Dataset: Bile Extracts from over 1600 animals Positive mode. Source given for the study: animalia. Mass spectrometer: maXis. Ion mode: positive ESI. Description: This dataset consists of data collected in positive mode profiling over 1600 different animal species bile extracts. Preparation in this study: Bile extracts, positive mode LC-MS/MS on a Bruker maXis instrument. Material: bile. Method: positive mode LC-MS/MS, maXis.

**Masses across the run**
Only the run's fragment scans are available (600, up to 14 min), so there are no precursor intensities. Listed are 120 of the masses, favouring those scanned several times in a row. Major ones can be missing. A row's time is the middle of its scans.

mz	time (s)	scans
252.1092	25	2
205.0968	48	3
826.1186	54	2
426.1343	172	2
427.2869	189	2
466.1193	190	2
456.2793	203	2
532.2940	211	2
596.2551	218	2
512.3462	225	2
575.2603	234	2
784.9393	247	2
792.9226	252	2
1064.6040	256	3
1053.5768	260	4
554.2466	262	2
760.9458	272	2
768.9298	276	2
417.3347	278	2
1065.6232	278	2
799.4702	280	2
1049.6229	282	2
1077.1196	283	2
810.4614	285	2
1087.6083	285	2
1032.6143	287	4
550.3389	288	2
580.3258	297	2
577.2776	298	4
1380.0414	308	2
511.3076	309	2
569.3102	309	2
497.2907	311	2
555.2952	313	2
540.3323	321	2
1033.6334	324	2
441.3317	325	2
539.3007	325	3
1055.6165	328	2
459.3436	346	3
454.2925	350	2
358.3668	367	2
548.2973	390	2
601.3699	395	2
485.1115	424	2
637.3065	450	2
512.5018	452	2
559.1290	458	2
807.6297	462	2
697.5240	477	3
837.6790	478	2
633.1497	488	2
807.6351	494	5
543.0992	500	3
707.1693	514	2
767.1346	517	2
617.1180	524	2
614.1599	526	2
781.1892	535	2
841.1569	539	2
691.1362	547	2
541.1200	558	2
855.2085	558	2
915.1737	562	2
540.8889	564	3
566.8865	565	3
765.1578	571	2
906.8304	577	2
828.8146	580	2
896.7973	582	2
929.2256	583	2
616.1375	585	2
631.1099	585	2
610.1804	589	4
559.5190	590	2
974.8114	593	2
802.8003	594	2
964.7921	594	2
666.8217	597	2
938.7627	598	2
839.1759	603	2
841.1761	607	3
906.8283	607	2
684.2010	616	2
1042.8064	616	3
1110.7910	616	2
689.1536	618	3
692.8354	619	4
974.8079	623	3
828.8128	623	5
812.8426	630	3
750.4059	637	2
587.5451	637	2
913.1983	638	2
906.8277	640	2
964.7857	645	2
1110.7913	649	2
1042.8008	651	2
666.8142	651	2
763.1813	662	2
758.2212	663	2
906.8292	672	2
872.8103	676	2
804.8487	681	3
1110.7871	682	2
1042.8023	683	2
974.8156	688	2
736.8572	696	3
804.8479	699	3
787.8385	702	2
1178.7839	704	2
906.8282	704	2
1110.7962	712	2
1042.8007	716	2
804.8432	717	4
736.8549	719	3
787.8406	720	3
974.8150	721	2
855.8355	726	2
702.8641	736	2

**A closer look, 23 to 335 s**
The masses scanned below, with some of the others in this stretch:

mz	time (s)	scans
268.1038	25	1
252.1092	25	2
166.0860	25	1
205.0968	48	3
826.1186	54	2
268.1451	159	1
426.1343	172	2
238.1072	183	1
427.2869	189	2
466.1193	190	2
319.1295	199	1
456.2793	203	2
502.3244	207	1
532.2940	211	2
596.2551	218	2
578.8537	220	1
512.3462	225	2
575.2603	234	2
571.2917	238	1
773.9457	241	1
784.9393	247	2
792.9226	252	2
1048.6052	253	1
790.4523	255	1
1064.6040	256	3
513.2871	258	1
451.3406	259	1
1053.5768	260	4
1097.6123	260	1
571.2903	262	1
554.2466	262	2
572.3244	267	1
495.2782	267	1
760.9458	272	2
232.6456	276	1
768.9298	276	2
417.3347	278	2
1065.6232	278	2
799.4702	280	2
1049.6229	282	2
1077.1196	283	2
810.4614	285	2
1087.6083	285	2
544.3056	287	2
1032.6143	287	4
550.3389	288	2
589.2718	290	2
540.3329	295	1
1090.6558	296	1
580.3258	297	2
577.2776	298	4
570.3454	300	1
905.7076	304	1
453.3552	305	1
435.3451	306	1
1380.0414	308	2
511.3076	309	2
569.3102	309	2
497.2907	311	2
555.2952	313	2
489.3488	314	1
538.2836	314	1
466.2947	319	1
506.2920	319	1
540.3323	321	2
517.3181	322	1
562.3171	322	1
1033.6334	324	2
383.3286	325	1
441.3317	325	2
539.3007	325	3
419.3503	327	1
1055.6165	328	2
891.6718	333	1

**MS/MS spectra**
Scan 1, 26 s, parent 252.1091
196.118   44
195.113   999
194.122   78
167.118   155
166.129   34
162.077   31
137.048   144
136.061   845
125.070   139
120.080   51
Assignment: The ion is C10H14N5O3+.
Peak formulas, by exact mass: m/z 136.061 C5H6N5+ (C5H8O3 lost) | m/z 120.080 C8H10N+ (C2H4N4O3 lost)

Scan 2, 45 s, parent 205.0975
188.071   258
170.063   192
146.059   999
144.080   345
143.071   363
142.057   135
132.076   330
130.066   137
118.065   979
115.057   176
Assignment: Ion C11H13N2O2+, likely [M+H]+ of C11H12N2O2; structure open. Likely class: Indoles and derivatives. This scan alone may not settle the call.
Peak formulas, by exact mass: m/z 188.071 C11H10NO2+ (NH3 lost) | m/z 146.059 C9H8NO+ (C2H5NO lost) | m/z 144.080 C10H10N+ (CH3NO2 lost) | m/z 130.066 C9H8N+ (C2H5NO2 lost) | m/z 118.065 C8H8N+ (C3H5NO2 lost)

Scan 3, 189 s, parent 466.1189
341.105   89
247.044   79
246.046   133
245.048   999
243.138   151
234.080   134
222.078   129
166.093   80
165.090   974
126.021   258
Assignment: Ion C18H28NO9S2+, likely [M+H]+ of C18H27NO9S2; structure open.
Chance of each structure for C18H27NO9S2 [M+H]+: 0.22 Cc1c(C)c2c(c(C)c1OS(=O)(=O)O)CCC(C)(CCC(=O)NCCS(=O)(=O)O)O2 (in silico) | 0.78 other
Peak formulas, by exact mass: m/z 246.046 C6H16NO5S2+ | m/z 245.048 C10H13O5S+ | m/z 243.138 C16H19O2+ | m/z 234.080 C9H16NO4S+ | m/z 222.078 C8H16NO4S+ | m/z 165.090 C10H13O2+ | m/z 126.021 C2H8NO3S+

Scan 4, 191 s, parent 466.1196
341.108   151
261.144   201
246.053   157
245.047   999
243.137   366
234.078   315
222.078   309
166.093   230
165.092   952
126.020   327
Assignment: Ion C18H28NO9S2+, likely [M+H]+ of C18H27NO9S2; structure open. This scan alone may not settle the call.
Chance of each structure for C18H27NO9S2 [M+H]+: 0.20 Cc1c(C)c2c(c(C)c1OS(=O)(=O)O)CCC(C)(CCC(=O)NCCS(=O)(=O)O)O2 (in silico) | 0.80 other
Peak formulas, by exact mass: m/z 243.137 C16H19O2+ | m/z 234.078 C9H16NO4S+ | m/z 222.078 C8H16NO4S+ | m/z 165.092 C10H13O2+ | m/z 126.020 C2H8NO3S+

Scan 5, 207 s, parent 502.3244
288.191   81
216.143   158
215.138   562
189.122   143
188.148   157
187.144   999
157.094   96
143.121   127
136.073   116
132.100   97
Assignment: Ion C23H44N5O7+, likely [M+H]+ of C23H43N5O7; structure open. This scan alone may not settle the call.
Peak formulas, by exact mass: m/z 288.191 C13H26N3O4+ | m/z 215.138 C10H19N2O3+ | m/z 187.144 C9H19N2O2+

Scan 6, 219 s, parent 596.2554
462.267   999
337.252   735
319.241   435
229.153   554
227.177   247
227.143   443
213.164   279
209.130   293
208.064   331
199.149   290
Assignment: Tentatively 3-Sulfocholyltaurine, CC(CCC(=O)NCCS(=O)(=O)O)C1CCC2C3C(O)CC4CC(OS(=O)(=O)O)CCC4(C)C3CC(O)C12C or a related isomer (C26H45NO10S2, [M+H]+). Likely class: Steroids and steroid derivatives.
Chance of each structure for C26H45NO10S2 [M+H]+: 0.40 3-Sulfocholyltaurine, CC(CCC(=O)NCCS(=O)(=O)O)C1CCC2C3C(O)CC4CC(OS(=O)(=O)O)CCC4(C)C3CC(O)C12C | 0.13 CC(CCC(=O)NCCS(=O)(=O)O)C1CCC2C3C(OS(=O)(=O)O)CC4CC(O)CCC4(C)C3CC(O)C12C | 0.06 CC(CCC(=O)NCCS(=O)(=O)O)C1CCC2C3C(OS(=O)(=O)O)C(O)C4CC(O)CCC4(C)C3CCC12C | 0.41 other
Peak formulas, by exact mass: m/z 337.252 C24H33O+ | m/z 319.241 C24H31+ | m/z 227.177 C17H23+ | m/z 227.143 C16H19O+ | m/z 213.164 C16H21+ | m/z 209.130 C16H17+ | m/z 208.064 C7H14NO4S+ | m/z 199.149 C15H19+

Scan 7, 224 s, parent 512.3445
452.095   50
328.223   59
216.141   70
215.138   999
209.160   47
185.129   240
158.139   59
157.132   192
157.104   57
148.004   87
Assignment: Ion formula probably C25H46N5O6+.
Chance of each structure for C25H45N5O6 [M+H]+: 0.04 CCC(C)C(NC(=O)C(C)N)C(=O)NC(CC(C)C)C(=O)N1CCCC1C(=O)NC(C(=O)O)C(C)C (in silico) | 0.04 CC(C)CC(NC(=O)C(C)N)C(=O)NC(CC(C)C)C(=O)N1CCCC1C(=O)NC(C(=O)O)C(C)C (in silico) | 0.03 CCC(C)C(NC(=O)C(C)N)C(=O)NC(C(=O)N1CCCC1C(=O)NC(C(=O)O)C(C)C)C(C)CC (in silico) | 0.89 other
Peak formulas, by exact mass: m/z 328.223 C16H30N3O4+ (C9H16N2O2 lost) | m/z 215.138 C10H19N2O3+ | m/z 209.160 C7H21N4O3+ | m/z 185.129 C9H17N2O2+ | m/z 158.139 C6H16N5+

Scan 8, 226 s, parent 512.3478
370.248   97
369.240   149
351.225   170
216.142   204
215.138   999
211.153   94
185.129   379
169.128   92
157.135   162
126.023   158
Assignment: Ion C25H46N5O6+, likely [M+H]+ of C25H45N5O6; structure open. This scan alone may not settle the call.
Peak formulas, by exact mass: m/z 215.138 C10H19N2O3+ | m/z 185.129 C9H17N2O2+

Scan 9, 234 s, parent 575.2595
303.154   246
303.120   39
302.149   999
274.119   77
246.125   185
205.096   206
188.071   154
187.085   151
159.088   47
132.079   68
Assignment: The ion is C30H35N6O6+. Likely class: Polypeptides.
Peak formulas, by exact mass: m/z 302.149 C16H20N3O3+ | m/z 274.119 C14H16N3O3+ | m/z 188.071 C11H10NO2+ | m/z 187.085 C11H11N2O+ | m/z 159.088 C5H11N4O2+

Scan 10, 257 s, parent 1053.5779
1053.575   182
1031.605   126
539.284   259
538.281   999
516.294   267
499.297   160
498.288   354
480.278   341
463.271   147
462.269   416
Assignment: The ion is C52H90N2NaO14S2+. Likely class: Steroids and steroid derivatives.

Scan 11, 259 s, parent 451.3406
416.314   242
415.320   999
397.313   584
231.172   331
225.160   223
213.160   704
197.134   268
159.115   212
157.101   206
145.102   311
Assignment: The ion is C27H47O5+. Likely class: Steroids and steroid derivatives.
Peak formulas, by exact mass: m/z 415.320 C27H43O3+ (2 H2O lost) | m/z 397.313 C27H41O2+ (3 H2O lost) | m/z 231.172 C16H23O+ | m/z 157.101 C12H13+ | m/z 145.102 C11H13+

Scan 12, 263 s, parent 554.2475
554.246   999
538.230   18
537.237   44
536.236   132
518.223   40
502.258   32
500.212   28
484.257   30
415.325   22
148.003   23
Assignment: Ion formula probably C29H36N3O8+. This scan alone may not settle the call.
Peak formulas, by exact mass: m/z 554.246 C29H36N3O8+ precursor | m/z 536.236 C29H34N3O7+ (H2O lost) | m/z 518.223 C29H32N3O6+ (2 H2O lost)

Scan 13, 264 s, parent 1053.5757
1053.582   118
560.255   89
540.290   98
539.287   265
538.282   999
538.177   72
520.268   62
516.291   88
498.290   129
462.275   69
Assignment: The ion is C52H90N2NaO14S2+. Much of the strong signal is not assigned to this ion.

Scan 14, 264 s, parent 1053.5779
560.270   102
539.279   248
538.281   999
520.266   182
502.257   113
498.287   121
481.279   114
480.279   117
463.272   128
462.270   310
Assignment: The ion is C52H90N2NaO14S2+. Much of the strong signal is not assigned to this ion.

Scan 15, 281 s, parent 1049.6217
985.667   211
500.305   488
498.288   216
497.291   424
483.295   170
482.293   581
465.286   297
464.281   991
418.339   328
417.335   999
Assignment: Ion formula probably C54H94N2NaO12S2+. Another ion of the same compound would help confirm this.
Peak formulas, by exact mass: m/z 985.667 C54H94N2NaO12+ (S2 lost)

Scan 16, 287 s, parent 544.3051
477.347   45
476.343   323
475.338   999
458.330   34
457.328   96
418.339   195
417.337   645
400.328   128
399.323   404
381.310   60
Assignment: Ion formula probably C29H47NNaO5S+. Another ion of the same compound would help confirm this.
Peak formulas, by exact mass: m/z 475.338 C29H47O5+ (NNaS lost) | m/z 381.310 C25H42NaO+ (C4H5NO4S lost)

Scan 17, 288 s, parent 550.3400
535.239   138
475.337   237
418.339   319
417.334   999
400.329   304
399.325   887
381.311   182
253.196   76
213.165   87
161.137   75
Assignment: The ion is C27H52NO8S+.

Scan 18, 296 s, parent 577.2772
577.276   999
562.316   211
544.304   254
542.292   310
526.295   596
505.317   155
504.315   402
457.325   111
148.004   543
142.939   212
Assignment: Ion formula probably C32H42NaO8+. This spectrum alone may not be enough to confirm it.

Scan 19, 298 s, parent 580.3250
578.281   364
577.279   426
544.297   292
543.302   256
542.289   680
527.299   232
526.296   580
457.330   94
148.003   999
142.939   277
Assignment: Ion C29H51NNaO7S+, likely [M+Na]+ of C29H51NO7S; structure open. Likely class: Steroids and steroid derivatives.
Chance of each structure for C29H51NO7S [M+Na]+: 0.15 CC(CCCC(C)C1CCC2C3C(O)CC4CC(O)CCC4(C)C3CC(O)C12C)C(=O)NCCS(=O)(=O)O | 0.04 CC(CCCC(C)C1CCC2C3C(O)CC4CC(O)CC(O)C4(C)C3CCC12C)C(=O)NCCS(=O)(=O)O | 0.81 other

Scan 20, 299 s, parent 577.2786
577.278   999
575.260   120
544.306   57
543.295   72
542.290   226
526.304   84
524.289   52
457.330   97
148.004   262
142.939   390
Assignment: Ion formula probably C32H42NaO8+. This spectrum alone may not be enough to confirm it.

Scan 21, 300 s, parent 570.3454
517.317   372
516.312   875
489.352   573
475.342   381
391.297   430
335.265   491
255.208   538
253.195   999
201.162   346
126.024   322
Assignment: Ion C30H52NO7S+, likely [M+H]+ of C30H51NO7S; structure open. Likely class: Steroids and steroid derivatives.
Chance of each structure: 0.10 CC(C=CC(C)C1CCC2C3C(O)CC4CC(O)CCC4(C)C3CC(O)C12C)C(C)C(=O)NCCS(=O)(=O)O as [M+H]+ (in silico) | 0.04 CC(CCC(C)(O)C(C)C(=O)NCCS(=O)(=O)O)C1CCC2C3C(O)CC4CC(O)CCC4(C)C3CC(O)C12C as [M+H-H2O]+ (in silico) | 0.86 other
Peak formulas, by exact mass: m/z 516.312 C30H46NO4S+ (3 H2O lost) | m/z 489.352 C30H49O5+ (H3NO2S lost) | m/z 391.297 C28H39O+ | m/z 253.195 C19H25+ | m/z 201.162 C15H21+

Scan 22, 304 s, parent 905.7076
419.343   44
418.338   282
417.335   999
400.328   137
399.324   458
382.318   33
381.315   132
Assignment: Likely 5beta-cholestane-3alpha,7alpha,12alpha,24,26-pentol, CC(CO)C(O)CCC(C)C1CCC2C3C(O)CC4CC(O)CCC4(C)C3CC(O)C12C or a close isomer (C27H48O5, [2M+H]+). Likely class: Steroids and steroid derivatives. Another ion of the same compound would help confirm this.
Peak formulas, by exact mass: m/z 417.335 C27H45O3+ | m/z 399.324 C27H43O2+ | m/z 381.315 C27H41O+

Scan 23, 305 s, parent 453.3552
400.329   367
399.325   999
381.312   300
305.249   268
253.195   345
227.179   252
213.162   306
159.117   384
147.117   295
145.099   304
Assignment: Appears at about the same time as scan 22, and together they fit one molecule, C27H48O5, as [2M+H]+ there and [M+H]+ here. From this scan alone: Likely Latimerol, CC(CCCC(CO)CO)C1CCC2C3C(O)CC4CC(O)CCC4(C)C3CC(O)C12C or a close isomer (C27H48O5, [M+H]+). Likely class: Steroids and steroid derivatives.
Peak formulas, by exact mass: m/z 399.325 C27H43O2+ (3 H2O lost) | m/z 381.312 C27H41O+ | m/z 305.249 C20H33O2+ (C7H16O3 lost) | m/z 227.179 C17H23+ | m/z 213.162 C16H21+ | m/z 159.117 C12H15+ | m/z 147.117 C11H15+

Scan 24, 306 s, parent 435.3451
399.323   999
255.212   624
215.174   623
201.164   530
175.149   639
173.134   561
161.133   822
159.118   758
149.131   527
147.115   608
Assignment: Elutes with scan 22, and together they fit one molecule, C27H48O5, as [2M+H]+ there and [M+H-H2O]+ here. The ion is then C27H47O4+.
Peak formulas, by exact mass: m/z 399.323 C27H43O2+ (2 H2O lost) | m/z 201.164 C15H21+ | m/z 175.149 C13H19+ | m/z 161.133 C12H17+ | m/z 159.118 C12H15+ | m/z 149.131 C11H17+ | m/z 147.115 C11H15+

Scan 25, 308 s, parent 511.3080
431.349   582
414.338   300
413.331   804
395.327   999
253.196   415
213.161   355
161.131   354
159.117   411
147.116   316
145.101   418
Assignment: Ion C28H47O6S+, likely [M+H-2H2O]+ of C28H50O8S; structure open. Likely class: Steroids and steroid derivatives.
Peak formulas, by exact mass: m/z 431.349 C28H47O3+ (SO3 lost) | m/z 161.131 C12H17+ | m/z 159.117 C12H15+ | m/z 147.116 C11H15+ | m/z 145.101 C11H13+

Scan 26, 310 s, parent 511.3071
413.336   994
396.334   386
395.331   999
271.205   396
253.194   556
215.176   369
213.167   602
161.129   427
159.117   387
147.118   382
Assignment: The ion is C28H47O6S+. Likely class: Steroids and steroid derivatives.
Peak formulas, by exact mass: m/z 395.331 C25H47OS+ (C3O5 lost) | m/z 271.205 C19H27O+ | m/z 253.194 C19H25+ | m/z 213.167 C13H25S+ | m/z 159.117 C12H15+ | m/z 147.118 C11H15+

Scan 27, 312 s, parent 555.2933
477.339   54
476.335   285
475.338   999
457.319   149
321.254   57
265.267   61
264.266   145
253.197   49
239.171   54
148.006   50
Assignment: Ion C27H48NaO8S+, likely [M+Na]+ of C27H48O8S; structure open. Likely class: Steroids and steroid derivatives.
Peak formulas, by exact mass: m/z 475.338 C27H48NaO5+ (SO3 lost) | m/z 457.319 C25H45O7+ (C2H3NaOS lost)

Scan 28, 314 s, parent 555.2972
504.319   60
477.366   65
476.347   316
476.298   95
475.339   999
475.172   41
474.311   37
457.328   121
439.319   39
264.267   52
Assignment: Ion C27H48NaO8S+, likely [M+Na]+ of C27H48O8S; structure open. Likely class: Steroids and steroid derivatives.
Peak formulas, by exact mass: m/z 475.339 C27H48NaO5+ (SO3 lost) | m/z 457.328 C27H46NaO4+ (H2O4S lost)

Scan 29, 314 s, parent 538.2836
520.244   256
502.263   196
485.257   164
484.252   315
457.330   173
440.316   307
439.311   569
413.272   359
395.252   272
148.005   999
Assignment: Ion formula probably C26H45NNaO7S+. Likely class: Steroids and steroid derivatives.
Peak formulas, by exact mass: m/z 440.316 C26H43NNaO3+ (H2O4S lost)

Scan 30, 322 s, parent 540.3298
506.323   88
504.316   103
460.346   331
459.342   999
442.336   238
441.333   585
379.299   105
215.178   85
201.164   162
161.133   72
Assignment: Ion formula probably C29H50NO6S+.
Peak formulas, by exact mass: m/z 504.316 C29H46NO4S+ (2 H2O lost) | m/z 459.342 C29H47O4+ (H3NO2S lost) | m/z 441.333 C29H45O3+ | m/z 215.178 C16H23+ | m/z 201.164 C15H21+ | m/z 161.133 C12H17+

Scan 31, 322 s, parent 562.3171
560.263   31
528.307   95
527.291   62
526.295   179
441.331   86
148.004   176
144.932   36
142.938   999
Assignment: The ion is C29H49NNaO6S+. This scan alone may not settle the call.

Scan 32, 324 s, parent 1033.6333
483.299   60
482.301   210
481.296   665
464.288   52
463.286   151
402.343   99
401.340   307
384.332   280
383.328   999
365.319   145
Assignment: Ion formula probably C54H97O14S2+.
Peak formulas, by exact mass: m/z 401.340 C27H45O2+ | m/z 383.328 C27H43O+ | m/z 365.319 C27H41+

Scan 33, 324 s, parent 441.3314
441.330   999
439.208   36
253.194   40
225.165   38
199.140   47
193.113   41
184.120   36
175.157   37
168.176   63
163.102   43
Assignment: Ion formula probably C27H46NaO3+. This scan alone may not settle the call.

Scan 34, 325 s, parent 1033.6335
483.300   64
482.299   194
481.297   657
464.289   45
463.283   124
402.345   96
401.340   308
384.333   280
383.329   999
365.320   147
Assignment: Ion formula probably C54H97O14S2+.
Peak formulas, by exact mass: m/z 401.340 C27H45O2+ | m/z 383.329 C27H43O+

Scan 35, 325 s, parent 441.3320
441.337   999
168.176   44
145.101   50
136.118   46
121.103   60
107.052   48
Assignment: Ion formula probably C27H46NaO3+. This scan alone may not settle the call.

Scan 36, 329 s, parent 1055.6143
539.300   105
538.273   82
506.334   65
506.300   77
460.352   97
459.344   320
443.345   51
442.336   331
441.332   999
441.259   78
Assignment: Ion C54H96NaO14S2+, likely [2M+Na]+ of C27H48O7S; structure open. Likely class: Steroids and steroid derivatives. Another ion of the same compound would help confirm this.
Peak formulas, by exact mass: m/z 443.345 C27H48NaO3+

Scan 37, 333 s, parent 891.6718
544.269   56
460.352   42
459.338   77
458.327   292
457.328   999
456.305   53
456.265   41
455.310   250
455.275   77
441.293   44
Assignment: Ion formula probably C54H92NaO8+. Likely class: Steroids and steroid derivatives.
Peak formulas, by exact mass: m/z 455.310 C27H44NaO4+ | m/z 441.293 C26H42NaO4+

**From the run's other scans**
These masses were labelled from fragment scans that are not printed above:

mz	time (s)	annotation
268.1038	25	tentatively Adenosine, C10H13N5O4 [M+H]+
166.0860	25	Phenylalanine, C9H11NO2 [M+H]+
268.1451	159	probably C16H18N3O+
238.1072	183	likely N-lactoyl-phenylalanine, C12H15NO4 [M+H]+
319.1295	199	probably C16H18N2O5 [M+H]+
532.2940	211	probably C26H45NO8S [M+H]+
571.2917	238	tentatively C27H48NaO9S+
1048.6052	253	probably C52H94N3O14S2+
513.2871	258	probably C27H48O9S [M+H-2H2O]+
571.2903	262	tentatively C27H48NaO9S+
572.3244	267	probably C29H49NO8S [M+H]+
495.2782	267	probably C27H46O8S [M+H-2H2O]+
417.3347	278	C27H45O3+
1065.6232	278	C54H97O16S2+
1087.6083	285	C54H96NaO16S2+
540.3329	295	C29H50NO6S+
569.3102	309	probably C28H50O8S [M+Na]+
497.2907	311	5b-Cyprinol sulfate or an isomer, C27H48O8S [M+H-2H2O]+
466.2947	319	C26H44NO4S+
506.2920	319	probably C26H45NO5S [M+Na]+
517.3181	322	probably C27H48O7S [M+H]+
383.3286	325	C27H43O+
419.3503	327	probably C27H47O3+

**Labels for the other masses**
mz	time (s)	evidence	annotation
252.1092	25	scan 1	C10H14N5O3+
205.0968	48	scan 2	probably C11H12N2O2 [M+H]+
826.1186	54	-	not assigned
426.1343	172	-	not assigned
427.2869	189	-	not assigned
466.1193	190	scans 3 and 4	probably C18H27NO9S2 [M+H]+
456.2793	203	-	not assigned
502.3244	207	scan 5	probably C23H43N5O7 [M+H]+
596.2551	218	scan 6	tentatively 3-Sulfocholyltaurine or an isomer, C26H45NO10S2 [M+H]+
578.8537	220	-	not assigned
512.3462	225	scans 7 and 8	probably C25H45N5O6 [M+H]+
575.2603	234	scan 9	C30H35N6O6+
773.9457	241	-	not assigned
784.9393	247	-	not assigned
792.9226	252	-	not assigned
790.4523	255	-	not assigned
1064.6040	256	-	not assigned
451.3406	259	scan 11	C27H47O5+
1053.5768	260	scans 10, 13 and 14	C52H90N2NaO14S2+
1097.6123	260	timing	probably [2M+H]+ of the molecule that gives 513.2871 (C27H48O9S)
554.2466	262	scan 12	tentatively C29H36N3O8+
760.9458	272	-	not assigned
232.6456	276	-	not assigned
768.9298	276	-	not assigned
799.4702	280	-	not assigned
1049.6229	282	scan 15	tentatively C54H94N2NaO12S2+
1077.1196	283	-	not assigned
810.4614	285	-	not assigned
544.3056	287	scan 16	tentatively C29H47NNaO5S+
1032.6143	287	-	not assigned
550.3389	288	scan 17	probably C27H52NO8S+
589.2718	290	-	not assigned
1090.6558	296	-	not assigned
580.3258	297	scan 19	probably C29H51NO7S [M+Na]+
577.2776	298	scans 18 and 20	tentatively C32H42NaO8+
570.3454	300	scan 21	probably C30H51NO7S [M+H]+
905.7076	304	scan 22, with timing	likely 5beta-cholestane-3alpha,7alpha,12alpha,24,26-pentol or an isomer, C27H48O5 [2M+H]+, though it may just be [2M+H]+ of the molecule that gives 453.3552 (likely Latimerol or an isomer)
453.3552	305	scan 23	likely Latimerol or an isomer, C27H48O5 [M+H]+
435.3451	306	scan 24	C27H47O4+
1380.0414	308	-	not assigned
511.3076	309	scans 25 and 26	probably C28H50O8S [M+H-2H2O]+
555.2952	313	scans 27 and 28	probably C27H48O8S [M+Na]+
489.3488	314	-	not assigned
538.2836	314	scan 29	tentatively C26H45NNaO7S+
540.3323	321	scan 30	tentatively C29H50NO6S+
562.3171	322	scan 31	probably C29H49NNaO6S+
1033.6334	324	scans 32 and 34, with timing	probably [2M+H]+ of the molecule that gives 1055.6165 (C27H48O7S)
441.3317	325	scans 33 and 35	tentatively C27H46NaO3+
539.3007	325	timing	probably [M+Na]+ of the molecule that gives 517.3181 (C27H48O7S)
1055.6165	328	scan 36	probably C27H48O7S [2M+Na]+
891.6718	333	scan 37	tentatively C54H92NaO8+

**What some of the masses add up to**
- At 258 s, 2 masses probably come from one molecule, C27H48O9S: 513.2871 [M+H-2H2O]+ and 1097.6123 [2M+H]+.
- At 322 s, 2 masses probably come from one molecule, C27H48O7S: 517.3181 [M+H]+ and 539.3007 [M+Na]+.
- At 328 s, 2 masses probably come from one molecule, C27H48O7S: 1055.6165 [2M+Na]+ and 1033.6334 [2M+H]+.